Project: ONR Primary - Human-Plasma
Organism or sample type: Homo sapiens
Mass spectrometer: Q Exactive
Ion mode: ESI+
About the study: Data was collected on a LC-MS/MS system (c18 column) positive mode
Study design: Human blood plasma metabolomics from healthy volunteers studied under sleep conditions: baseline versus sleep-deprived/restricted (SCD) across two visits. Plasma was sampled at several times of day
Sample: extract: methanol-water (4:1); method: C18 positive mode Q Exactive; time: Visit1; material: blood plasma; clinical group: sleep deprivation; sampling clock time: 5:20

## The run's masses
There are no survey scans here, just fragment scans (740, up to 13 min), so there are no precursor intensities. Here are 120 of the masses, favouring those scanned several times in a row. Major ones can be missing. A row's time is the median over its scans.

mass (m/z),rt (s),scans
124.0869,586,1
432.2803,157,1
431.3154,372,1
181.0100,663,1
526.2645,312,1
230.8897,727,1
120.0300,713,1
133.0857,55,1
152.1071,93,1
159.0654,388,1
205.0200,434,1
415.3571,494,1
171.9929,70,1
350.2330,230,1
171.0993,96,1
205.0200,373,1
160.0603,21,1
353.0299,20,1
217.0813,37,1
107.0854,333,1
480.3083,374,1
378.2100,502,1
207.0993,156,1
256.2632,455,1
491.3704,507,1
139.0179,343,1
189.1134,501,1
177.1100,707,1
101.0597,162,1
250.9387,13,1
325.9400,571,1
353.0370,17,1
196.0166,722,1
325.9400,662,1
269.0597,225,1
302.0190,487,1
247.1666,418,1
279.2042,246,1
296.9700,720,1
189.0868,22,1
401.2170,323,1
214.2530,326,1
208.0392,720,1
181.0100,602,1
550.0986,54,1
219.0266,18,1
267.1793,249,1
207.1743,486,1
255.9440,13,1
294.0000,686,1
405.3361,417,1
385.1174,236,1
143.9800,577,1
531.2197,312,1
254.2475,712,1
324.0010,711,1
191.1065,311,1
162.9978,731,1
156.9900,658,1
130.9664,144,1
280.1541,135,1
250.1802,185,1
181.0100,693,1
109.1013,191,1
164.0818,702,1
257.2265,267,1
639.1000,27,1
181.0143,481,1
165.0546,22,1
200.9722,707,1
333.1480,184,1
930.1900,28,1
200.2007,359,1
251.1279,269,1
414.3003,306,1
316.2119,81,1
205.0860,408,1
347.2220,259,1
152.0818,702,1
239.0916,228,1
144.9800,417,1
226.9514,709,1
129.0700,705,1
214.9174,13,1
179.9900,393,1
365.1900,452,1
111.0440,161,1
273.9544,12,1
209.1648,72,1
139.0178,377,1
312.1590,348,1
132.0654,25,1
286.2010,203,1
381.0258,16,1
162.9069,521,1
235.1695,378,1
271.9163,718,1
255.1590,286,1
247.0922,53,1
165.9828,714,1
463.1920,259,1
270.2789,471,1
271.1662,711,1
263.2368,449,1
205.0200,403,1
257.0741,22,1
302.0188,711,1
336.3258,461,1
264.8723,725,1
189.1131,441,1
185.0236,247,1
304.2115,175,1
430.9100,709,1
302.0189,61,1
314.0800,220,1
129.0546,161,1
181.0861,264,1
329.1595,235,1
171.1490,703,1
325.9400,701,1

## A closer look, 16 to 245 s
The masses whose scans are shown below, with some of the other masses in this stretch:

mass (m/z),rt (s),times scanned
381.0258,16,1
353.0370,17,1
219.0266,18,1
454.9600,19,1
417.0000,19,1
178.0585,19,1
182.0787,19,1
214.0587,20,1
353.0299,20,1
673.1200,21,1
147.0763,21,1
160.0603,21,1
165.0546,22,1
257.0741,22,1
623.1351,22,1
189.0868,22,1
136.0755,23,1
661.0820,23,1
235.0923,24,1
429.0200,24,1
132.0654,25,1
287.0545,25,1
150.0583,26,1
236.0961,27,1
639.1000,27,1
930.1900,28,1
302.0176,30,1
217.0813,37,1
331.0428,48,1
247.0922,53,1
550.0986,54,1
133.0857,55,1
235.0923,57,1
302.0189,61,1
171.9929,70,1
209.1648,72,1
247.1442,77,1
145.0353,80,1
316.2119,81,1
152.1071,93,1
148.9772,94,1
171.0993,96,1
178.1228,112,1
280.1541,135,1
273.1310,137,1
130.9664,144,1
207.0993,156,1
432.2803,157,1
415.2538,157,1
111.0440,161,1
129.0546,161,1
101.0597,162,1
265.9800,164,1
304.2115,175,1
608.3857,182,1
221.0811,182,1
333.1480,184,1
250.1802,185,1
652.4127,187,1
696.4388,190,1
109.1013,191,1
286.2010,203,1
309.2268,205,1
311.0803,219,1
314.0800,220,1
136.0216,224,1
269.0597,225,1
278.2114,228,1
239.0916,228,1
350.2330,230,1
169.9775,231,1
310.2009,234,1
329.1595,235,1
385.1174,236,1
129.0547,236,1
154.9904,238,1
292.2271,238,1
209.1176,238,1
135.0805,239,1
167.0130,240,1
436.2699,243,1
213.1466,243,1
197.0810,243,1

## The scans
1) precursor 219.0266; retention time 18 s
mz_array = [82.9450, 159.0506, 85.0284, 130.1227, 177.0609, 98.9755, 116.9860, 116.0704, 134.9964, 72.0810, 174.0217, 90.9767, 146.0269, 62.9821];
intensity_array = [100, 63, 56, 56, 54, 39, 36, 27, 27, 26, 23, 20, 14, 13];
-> By mass alone: 85.0284 C4H5O2+. Formula: undetermined. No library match.

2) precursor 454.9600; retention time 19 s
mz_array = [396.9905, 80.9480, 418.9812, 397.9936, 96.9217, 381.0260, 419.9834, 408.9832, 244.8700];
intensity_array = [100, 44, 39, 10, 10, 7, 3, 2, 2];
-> Likely inorganic or metal-containing ion. A better scan would help confirm this.

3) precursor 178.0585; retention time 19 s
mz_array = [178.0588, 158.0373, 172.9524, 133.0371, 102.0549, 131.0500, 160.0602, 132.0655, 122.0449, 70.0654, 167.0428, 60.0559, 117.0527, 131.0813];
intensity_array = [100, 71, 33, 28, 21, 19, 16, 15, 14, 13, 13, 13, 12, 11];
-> Composition C6H9N3NaO2+; not identified further.

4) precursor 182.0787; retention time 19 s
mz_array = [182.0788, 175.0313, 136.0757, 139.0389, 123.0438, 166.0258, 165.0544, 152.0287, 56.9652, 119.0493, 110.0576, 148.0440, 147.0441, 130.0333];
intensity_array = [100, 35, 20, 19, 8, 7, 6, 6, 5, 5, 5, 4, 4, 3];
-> Best ion formula, uncertain: C7H13NNaO3+.

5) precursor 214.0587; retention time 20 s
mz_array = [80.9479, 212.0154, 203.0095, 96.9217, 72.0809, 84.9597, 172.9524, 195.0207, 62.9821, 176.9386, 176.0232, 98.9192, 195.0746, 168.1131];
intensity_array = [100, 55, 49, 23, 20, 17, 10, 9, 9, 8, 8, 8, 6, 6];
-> Formula: undetermined. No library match.

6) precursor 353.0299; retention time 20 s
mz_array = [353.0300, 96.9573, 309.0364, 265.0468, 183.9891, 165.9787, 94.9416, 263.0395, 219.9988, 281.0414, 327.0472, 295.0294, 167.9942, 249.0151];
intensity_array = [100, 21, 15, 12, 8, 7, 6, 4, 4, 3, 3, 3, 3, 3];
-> Reads as calcium adduct ion (CaC13H12N3O5Na+).

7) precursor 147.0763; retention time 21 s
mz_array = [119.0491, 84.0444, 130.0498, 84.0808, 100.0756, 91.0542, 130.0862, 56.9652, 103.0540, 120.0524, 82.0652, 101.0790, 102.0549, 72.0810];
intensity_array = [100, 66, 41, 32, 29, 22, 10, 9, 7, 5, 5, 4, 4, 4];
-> Composition C5H11N2O3+; not identified further.

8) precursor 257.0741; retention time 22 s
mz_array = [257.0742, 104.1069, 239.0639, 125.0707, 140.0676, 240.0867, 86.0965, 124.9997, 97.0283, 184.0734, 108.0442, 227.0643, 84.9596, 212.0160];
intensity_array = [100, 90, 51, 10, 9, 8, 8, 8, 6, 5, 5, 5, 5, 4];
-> Best ion formula, uncertain: C8H14N2NaO6+.
Peak formulas, by exact mass: 86.0965: C5H12N+ loss of C3H2NNaO6 | 97.0283: C5H5O2+ loss of C3H9N2NaO4 | 104.1069: C5H14NO+ loss of C3NNaO5 | 108.0442: C6H6NO+ | 125.0707: C6H9N2O+ loss of C2H5NaO5 | 140.0676: C5H11NNaO2+ loss of C3H3NO4 | 212.0160: C6H7NNaO6+ loss of C2H7N | 227.0643: C7H12N2NaO5+ loss of CH2O | 239.0639: C8H12N2NaO5+ loss of H2O | 257.0742: precursor
Ranked candidates for C8H14N2O6 [M+Na]+: Ethylenediaminetriacetic acid, O=C(O)CNCCN(CC(=O)O)CC(=O)O (0.43) | none of these (0.57)

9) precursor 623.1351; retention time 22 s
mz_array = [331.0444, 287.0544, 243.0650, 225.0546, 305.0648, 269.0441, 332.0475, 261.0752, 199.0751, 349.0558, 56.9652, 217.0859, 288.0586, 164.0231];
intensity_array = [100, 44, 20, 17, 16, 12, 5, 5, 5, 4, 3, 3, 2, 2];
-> Tentative formulas, best first: C29H28NaO14+, score 0.10. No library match.

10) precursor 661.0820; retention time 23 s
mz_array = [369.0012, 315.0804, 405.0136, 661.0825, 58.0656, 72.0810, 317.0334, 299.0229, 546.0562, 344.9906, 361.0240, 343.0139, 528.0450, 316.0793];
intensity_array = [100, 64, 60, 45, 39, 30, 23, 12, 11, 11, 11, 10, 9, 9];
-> By mass alone: 72.0810 C4H10N+, 58.0656 C3H8N+. Tentative formulas, best first: C18H26N2NaO23+, score 0.08. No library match.

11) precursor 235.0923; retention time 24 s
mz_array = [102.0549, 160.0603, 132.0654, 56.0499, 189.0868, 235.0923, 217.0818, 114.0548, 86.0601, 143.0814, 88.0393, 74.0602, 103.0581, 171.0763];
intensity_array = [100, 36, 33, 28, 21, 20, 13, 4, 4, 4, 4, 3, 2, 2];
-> Likely Ethylenediaminetriacetic acid, O=C(O)CNCCN(CC(=O)O)CC(=O)O (C8H14N2O6, [M+H]+). Likely class: Carboxylic acids and derivatives.
Peak formulas, by exact mass: 56.0499: C3H6N+ loss of C5H9NO6 | 102.0549: C4H8NO2+ from *CCNCC(=O)O | 114.0548: C5H8NO2+ loss of C3H7NO4 | 132.0654: C5H10NO3+ loss of C3H5NO3 | 160.0603: C6H10NO4+ from *CCN(CC(=O)O)CC(=O)O | 189.0868: C7H13N2O4+ loss of CH2O2 | 217.0818: C8H13N2O5+ loss of H2O | 235.0923: precursor
Ranked candidates for C8H14N2O6 [M+H]+: Ethylenediaminetriacetic acid, O=C(O)CNCCN(CC(=O)O)CC(=O)O (0.71) | none of these (0.29)

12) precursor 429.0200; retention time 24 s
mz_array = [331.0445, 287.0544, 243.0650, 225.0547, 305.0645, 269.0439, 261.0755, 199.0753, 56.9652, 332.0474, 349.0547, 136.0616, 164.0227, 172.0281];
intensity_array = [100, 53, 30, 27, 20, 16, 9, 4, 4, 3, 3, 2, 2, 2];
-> Tentative formulas, best first: C10H15N4O11P2+, score 0.54. If right, neutral C10H14N4O11P2, [M+H]+. If C10H15N4O11P2+: assigned ions: 331.0445 C10H12N4O7P+, 305.0645 C9H14N4O6P+, 287.0544 C9H12N4O5P+, 261.0755 C8H14N4O4P+, 243.0650 C8H12N4O3P+. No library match.

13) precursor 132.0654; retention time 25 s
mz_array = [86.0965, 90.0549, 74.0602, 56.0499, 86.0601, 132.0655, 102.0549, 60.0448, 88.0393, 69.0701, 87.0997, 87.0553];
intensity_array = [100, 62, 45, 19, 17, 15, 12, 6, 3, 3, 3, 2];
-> Composition C5H10NO3+; not identified further. Likely class: Carboxylic acids and derivatives. May be an in-source fragment.
Peak formulas, by exact mass: 56.0499: C3H6N+ loss of C2H4O3 | 60.0448: C2H6NO+ loss of C3H4O2 | 74.0602: C3H8NO+ loss of C2H2O2 | 86.0601: C4H8NO+ loss of CH2O2 | 90.0549: C3H8NO2+ loss of C2H2O | 102.0549: C4H8NO2+ loss of CH2O | 132.0655: precursor

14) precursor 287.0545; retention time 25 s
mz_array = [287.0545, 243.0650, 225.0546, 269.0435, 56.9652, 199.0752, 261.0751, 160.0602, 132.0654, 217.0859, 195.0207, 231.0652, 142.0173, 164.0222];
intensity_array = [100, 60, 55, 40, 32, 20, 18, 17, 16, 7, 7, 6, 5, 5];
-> Neutral losses: H2O to 269.0435, CO2 to 243.0650. By mass alone: 132.0654 C5H10NO3+. Formula: undetermined. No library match.

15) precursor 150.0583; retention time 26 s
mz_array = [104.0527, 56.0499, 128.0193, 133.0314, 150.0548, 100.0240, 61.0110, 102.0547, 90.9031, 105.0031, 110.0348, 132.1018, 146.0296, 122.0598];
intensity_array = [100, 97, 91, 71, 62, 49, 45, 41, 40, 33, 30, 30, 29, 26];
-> [M+H]+ of C5H11NO2S: Methionine, CSCCC(N)C(=O)O.

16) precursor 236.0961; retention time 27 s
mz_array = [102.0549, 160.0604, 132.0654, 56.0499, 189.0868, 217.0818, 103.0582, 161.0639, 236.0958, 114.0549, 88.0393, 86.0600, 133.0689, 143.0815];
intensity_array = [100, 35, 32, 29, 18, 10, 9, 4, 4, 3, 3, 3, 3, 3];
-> Tentatively Ethylenediaminetriacetic acid, O=C(O)CNCCN(CC(=O)O)CC(=O)O (C8H14N2O6, [M+H]+). Likely class: Carboxylic acids and derivatives. The selected precursor is its M+1 isotope peak.

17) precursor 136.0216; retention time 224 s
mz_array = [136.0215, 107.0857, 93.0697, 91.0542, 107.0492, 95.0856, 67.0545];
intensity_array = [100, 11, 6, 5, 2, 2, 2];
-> Best ion formula, uncertain: C7H6NS+.

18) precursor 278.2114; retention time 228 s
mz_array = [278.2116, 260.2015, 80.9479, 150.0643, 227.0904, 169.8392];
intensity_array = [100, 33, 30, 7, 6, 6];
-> Ion C17H28NO2+, likely [M+H]+ of C17H27NO2; structure open.

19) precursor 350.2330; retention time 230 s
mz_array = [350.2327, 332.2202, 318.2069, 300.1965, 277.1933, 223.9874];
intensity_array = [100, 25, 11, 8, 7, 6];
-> Best ion formula, uncertain: C20H32NO4+. A better scan would help confirm this.

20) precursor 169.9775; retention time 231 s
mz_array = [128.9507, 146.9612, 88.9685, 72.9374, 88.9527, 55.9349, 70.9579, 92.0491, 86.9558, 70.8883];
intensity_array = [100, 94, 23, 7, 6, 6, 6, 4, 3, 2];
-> Likely inorganic or metal-containing ion.

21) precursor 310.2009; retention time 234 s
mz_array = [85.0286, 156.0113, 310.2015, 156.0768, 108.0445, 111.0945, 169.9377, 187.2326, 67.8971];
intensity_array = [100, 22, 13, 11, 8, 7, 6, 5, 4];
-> Best ion formula, uncertain: C17H28NO4+. This spectrum alone may not be enough to confirm it.
Peak formulas, by exact mass: 85.0286: C4H5O2+ | 108.0445: C6H6NO+ | 310.2015: precursor

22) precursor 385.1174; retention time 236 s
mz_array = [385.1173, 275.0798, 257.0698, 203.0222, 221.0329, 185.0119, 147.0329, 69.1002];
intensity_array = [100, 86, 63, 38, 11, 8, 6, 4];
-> Likely metal adduct ion.

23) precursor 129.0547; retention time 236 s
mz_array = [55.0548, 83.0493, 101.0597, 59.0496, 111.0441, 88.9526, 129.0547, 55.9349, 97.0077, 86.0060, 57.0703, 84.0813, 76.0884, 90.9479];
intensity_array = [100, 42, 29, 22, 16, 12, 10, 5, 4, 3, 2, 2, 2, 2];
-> Composition C6H9O3+; not identified further. Likely class: Lactones. May be an in-source fragment.
Peak formulas, by exact mass: 55.0548: C4H7+ loss of C2H2O3 | 59.0496: C3H7O+ loss of C3H2O2 | 83.0493: C5H7O+ loss of CH2O2 | 101.0597: C5H9O2+ loss of CO | 111.0441: C6H7O2+ loss of H2O | 129.0547: precursor

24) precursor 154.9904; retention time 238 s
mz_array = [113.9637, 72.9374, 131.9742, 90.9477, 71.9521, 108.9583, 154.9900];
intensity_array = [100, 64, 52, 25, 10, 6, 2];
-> Likely inorganic or metal-containing ion.

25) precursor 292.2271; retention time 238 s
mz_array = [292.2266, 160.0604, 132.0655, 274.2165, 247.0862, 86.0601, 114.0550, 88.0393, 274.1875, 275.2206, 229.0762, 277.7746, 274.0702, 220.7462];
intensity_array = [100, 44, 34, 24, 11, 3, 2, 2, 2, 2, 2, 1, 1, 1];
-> Best ion formula, uncertain: C18H30NO2+.

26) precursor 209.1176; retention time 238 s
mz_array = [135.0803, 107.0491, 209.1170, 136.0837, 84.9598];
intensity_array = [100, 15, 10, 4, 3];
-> Composition C12H17O3+; not identified further.
Peak formulas, by exact mass: 107.0491: C7H7O+ loss of C5H10O2 | 135.0803: C9H11O+ loss of C3H6O2 | 209.1170: precursor

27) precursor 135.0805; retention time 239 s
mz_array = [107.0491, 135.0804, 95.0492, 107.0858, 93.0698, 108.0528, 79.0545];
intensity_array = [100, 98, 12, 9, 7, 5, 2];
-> Composition C9H11O+; not identified further. Likely class: Phenol ethers.
Peak formulas, by exact mass: 93.0698: C7H9+ loss of C2H2O | 95.0492: C6H7O+ loss of C3H4 | 107.0491: C7H7O+ loss of C2H4 | 107.0858: C8H11+ loss of CO | 135.0804: precursor

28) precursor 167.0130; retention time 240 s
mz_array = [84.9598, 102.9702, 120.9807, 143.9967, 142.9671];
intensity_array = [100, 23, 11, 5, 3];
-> Likely inorganic or metal-containing ion.

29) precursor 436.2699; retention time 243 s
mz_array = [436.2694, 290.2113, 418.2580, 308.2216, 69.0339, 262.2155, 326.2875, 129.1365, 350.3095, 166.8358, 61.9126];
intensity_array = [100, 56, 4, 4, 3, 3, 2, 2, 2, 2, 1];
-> Ion C24H38NO6+, likely [M+H]+ of C24H37NO6; structure open.
Peak formulas, by exact mass: 69.0339: C4H5O+ | 262.2155: C17H28NO+ loss of C7H10O5 | 290.2113: C18H28NO2+ loss of C6H10O4 | 308.2216: C18H30NO3+ loss of C6H8O3 | 418.2580: C24H36NO5+ loss of H2O | 436.2694: precursor

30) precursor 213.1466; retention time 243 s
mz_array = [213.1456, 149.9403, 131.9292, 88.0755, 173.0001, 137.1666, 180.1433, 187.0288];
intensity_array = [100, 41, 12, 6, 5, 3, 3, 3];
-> Likely inorganic or metal-containing ion.

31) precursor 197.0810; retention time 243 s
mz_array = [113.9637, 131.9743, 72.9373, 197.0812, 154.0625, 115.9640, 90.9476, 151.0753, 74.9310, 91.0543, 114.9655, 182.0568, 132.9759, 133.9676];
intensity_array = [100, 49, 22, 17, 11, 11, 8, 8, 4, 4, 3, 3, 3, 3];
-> Ion C10H13O4+, likely [M+H]+ of C10H12O4; structure open. Some main peaks are unassigned, so the spectrum may be mixed.

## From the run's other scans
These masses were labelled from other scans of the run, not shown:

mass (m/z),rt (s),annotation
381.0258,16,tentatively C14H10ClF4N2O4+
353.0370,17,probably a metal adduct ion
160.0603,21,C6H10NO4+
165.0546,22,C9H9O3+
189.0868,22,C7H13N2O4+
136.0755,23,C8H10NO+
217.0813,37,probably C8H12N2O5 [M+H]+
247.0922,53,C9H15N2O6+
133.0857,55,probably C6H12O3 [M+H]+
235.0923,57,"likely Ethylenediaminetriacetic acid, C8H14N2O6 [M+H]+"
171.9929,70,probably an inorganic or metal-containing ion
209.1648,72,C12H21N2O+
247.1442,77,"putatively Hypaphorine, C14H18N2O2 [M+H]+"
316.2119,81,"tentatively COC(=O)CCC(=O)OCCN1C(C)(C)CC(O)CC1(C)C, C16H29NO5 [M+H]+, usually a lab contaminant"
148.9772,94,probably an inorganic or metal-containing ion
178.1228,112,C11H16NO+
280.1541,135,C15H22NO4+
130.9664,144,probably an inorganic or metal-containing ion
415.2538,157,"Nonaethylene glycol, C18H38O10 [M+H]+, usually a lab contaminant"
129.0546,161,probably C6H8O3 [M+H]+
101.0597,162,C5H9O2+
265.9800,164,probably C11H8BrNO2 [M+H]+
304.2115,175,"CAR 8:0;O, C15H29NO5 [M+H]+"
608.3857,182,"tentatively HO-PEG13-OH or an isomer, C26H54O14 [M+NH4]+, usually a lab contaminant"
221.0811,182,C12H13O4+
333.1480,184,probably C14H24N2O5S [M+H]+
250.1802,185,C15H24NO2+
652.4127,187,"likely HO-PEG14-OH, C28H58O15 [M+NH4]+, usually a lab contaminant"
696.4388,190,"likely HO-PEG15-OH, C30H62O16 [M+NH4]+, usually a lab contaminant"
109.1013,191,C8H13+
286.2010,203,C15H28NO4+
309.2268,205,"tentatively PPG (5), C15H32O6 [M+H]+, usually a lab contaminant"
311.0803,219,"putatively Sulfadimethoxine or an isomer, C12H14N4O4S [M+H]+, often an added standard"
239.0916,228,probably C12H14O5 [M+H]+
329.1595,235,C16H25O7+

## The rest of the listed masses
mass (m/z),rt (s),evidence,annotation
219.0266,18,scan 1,unknown
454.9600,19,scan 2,probably an inorganic or metal-containing ion
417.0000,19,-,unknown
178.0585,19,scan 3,probably C6H9N3NaO2+
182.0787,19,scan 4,tentatively C7H13NNaO3+
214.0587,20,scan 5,unknown
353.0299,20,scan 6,probably a calcium adduct ion
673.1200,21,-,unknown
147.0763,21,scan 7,probably C5H11N2O3+
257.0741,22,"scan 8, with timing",probably [M+Na]+ of the molecule that gives 235.0923 (likely Ethylenediaminetriacetic acid)
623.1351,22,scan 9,unknown
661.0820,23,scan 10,unknown
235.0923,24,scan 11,"likely Ethylenediaminetriacetic acid, C8H14N2O6 [M+H]+"
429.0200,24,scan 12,unknown
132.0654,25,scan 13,C5H10NO3+
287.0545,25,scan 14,unknown
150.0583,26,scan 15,"likely Methionine, C5H11NO2S [M+H]+"
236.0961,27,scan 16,perhaps an isotope peak of C8H15N2O6+
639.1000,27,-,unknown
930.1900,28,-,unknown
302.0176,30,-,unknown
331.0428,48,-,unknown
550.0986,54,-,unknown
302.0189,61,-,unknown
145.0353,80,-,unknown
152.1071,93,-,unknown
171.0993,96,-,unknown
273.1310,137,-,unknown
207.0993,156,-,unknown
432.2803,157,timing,"probably [M+NH4]+ of the molecule that gives 415.2538 (Nonaethylene glycol), usually a lab contaminant"
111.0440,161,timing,probably [M+H-H2O]+ of the molecule that gives 129.0546 (C6H8O3)
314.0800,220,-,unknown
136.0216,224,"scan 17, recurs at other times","tentatively C7H6NS+ (perhaps background, or a peak's tail)"
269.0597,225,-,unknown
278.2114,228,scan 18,probably C17H27NO2 [M+H]+
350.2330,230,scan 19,tentatively C20H32NO4+
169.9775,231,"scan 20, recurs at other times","probably an inorganic or metal-containing ion (perhaps background, or a peak's tail)"
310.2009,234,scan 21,tentatively C17H28NO4+
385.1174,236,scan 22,probably a metal adduct ion
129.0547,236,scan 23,C6H9O3+
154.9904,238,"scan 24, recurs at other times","probably an inorganic or metal-containing ion (perhaps background, or a peak's tail)"
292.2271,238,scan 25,tentatively C18H30NO2+
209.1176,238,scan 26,C12H17O3+
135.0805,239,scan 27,C9H11O+
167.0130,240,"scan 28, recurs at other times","probably an inorganic or metal-containing ion (perhaps background, or a peak's tail)"
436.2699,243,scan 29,probably C24H37NO6 [M+H]+
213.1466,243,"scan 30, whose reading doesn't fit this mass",unknown
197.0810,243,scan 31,probably C10H12O4 [M+H]+ (the spectrum may be mixed)

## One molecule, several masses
- At 24 s, 2 masses probably come from one molecule, likely Ethylenediaminetriacetic acid (C8H14N2O6): 235.0923 [M+H]+ and 257.0741 [M+Na]+.
- At 157 s, 2 masses probably come from one molecule, Nonaethylene glycol (C18H38O10), usually a lab contaminant: 415.2538 [M+H]+ and 432.2803 [M+NH4]+.
- At 161 s, 2 masses probably come from one molecule, C6H8O3: 129.0546 [M+H]+ and 111.0440 [M+H-H2O]+.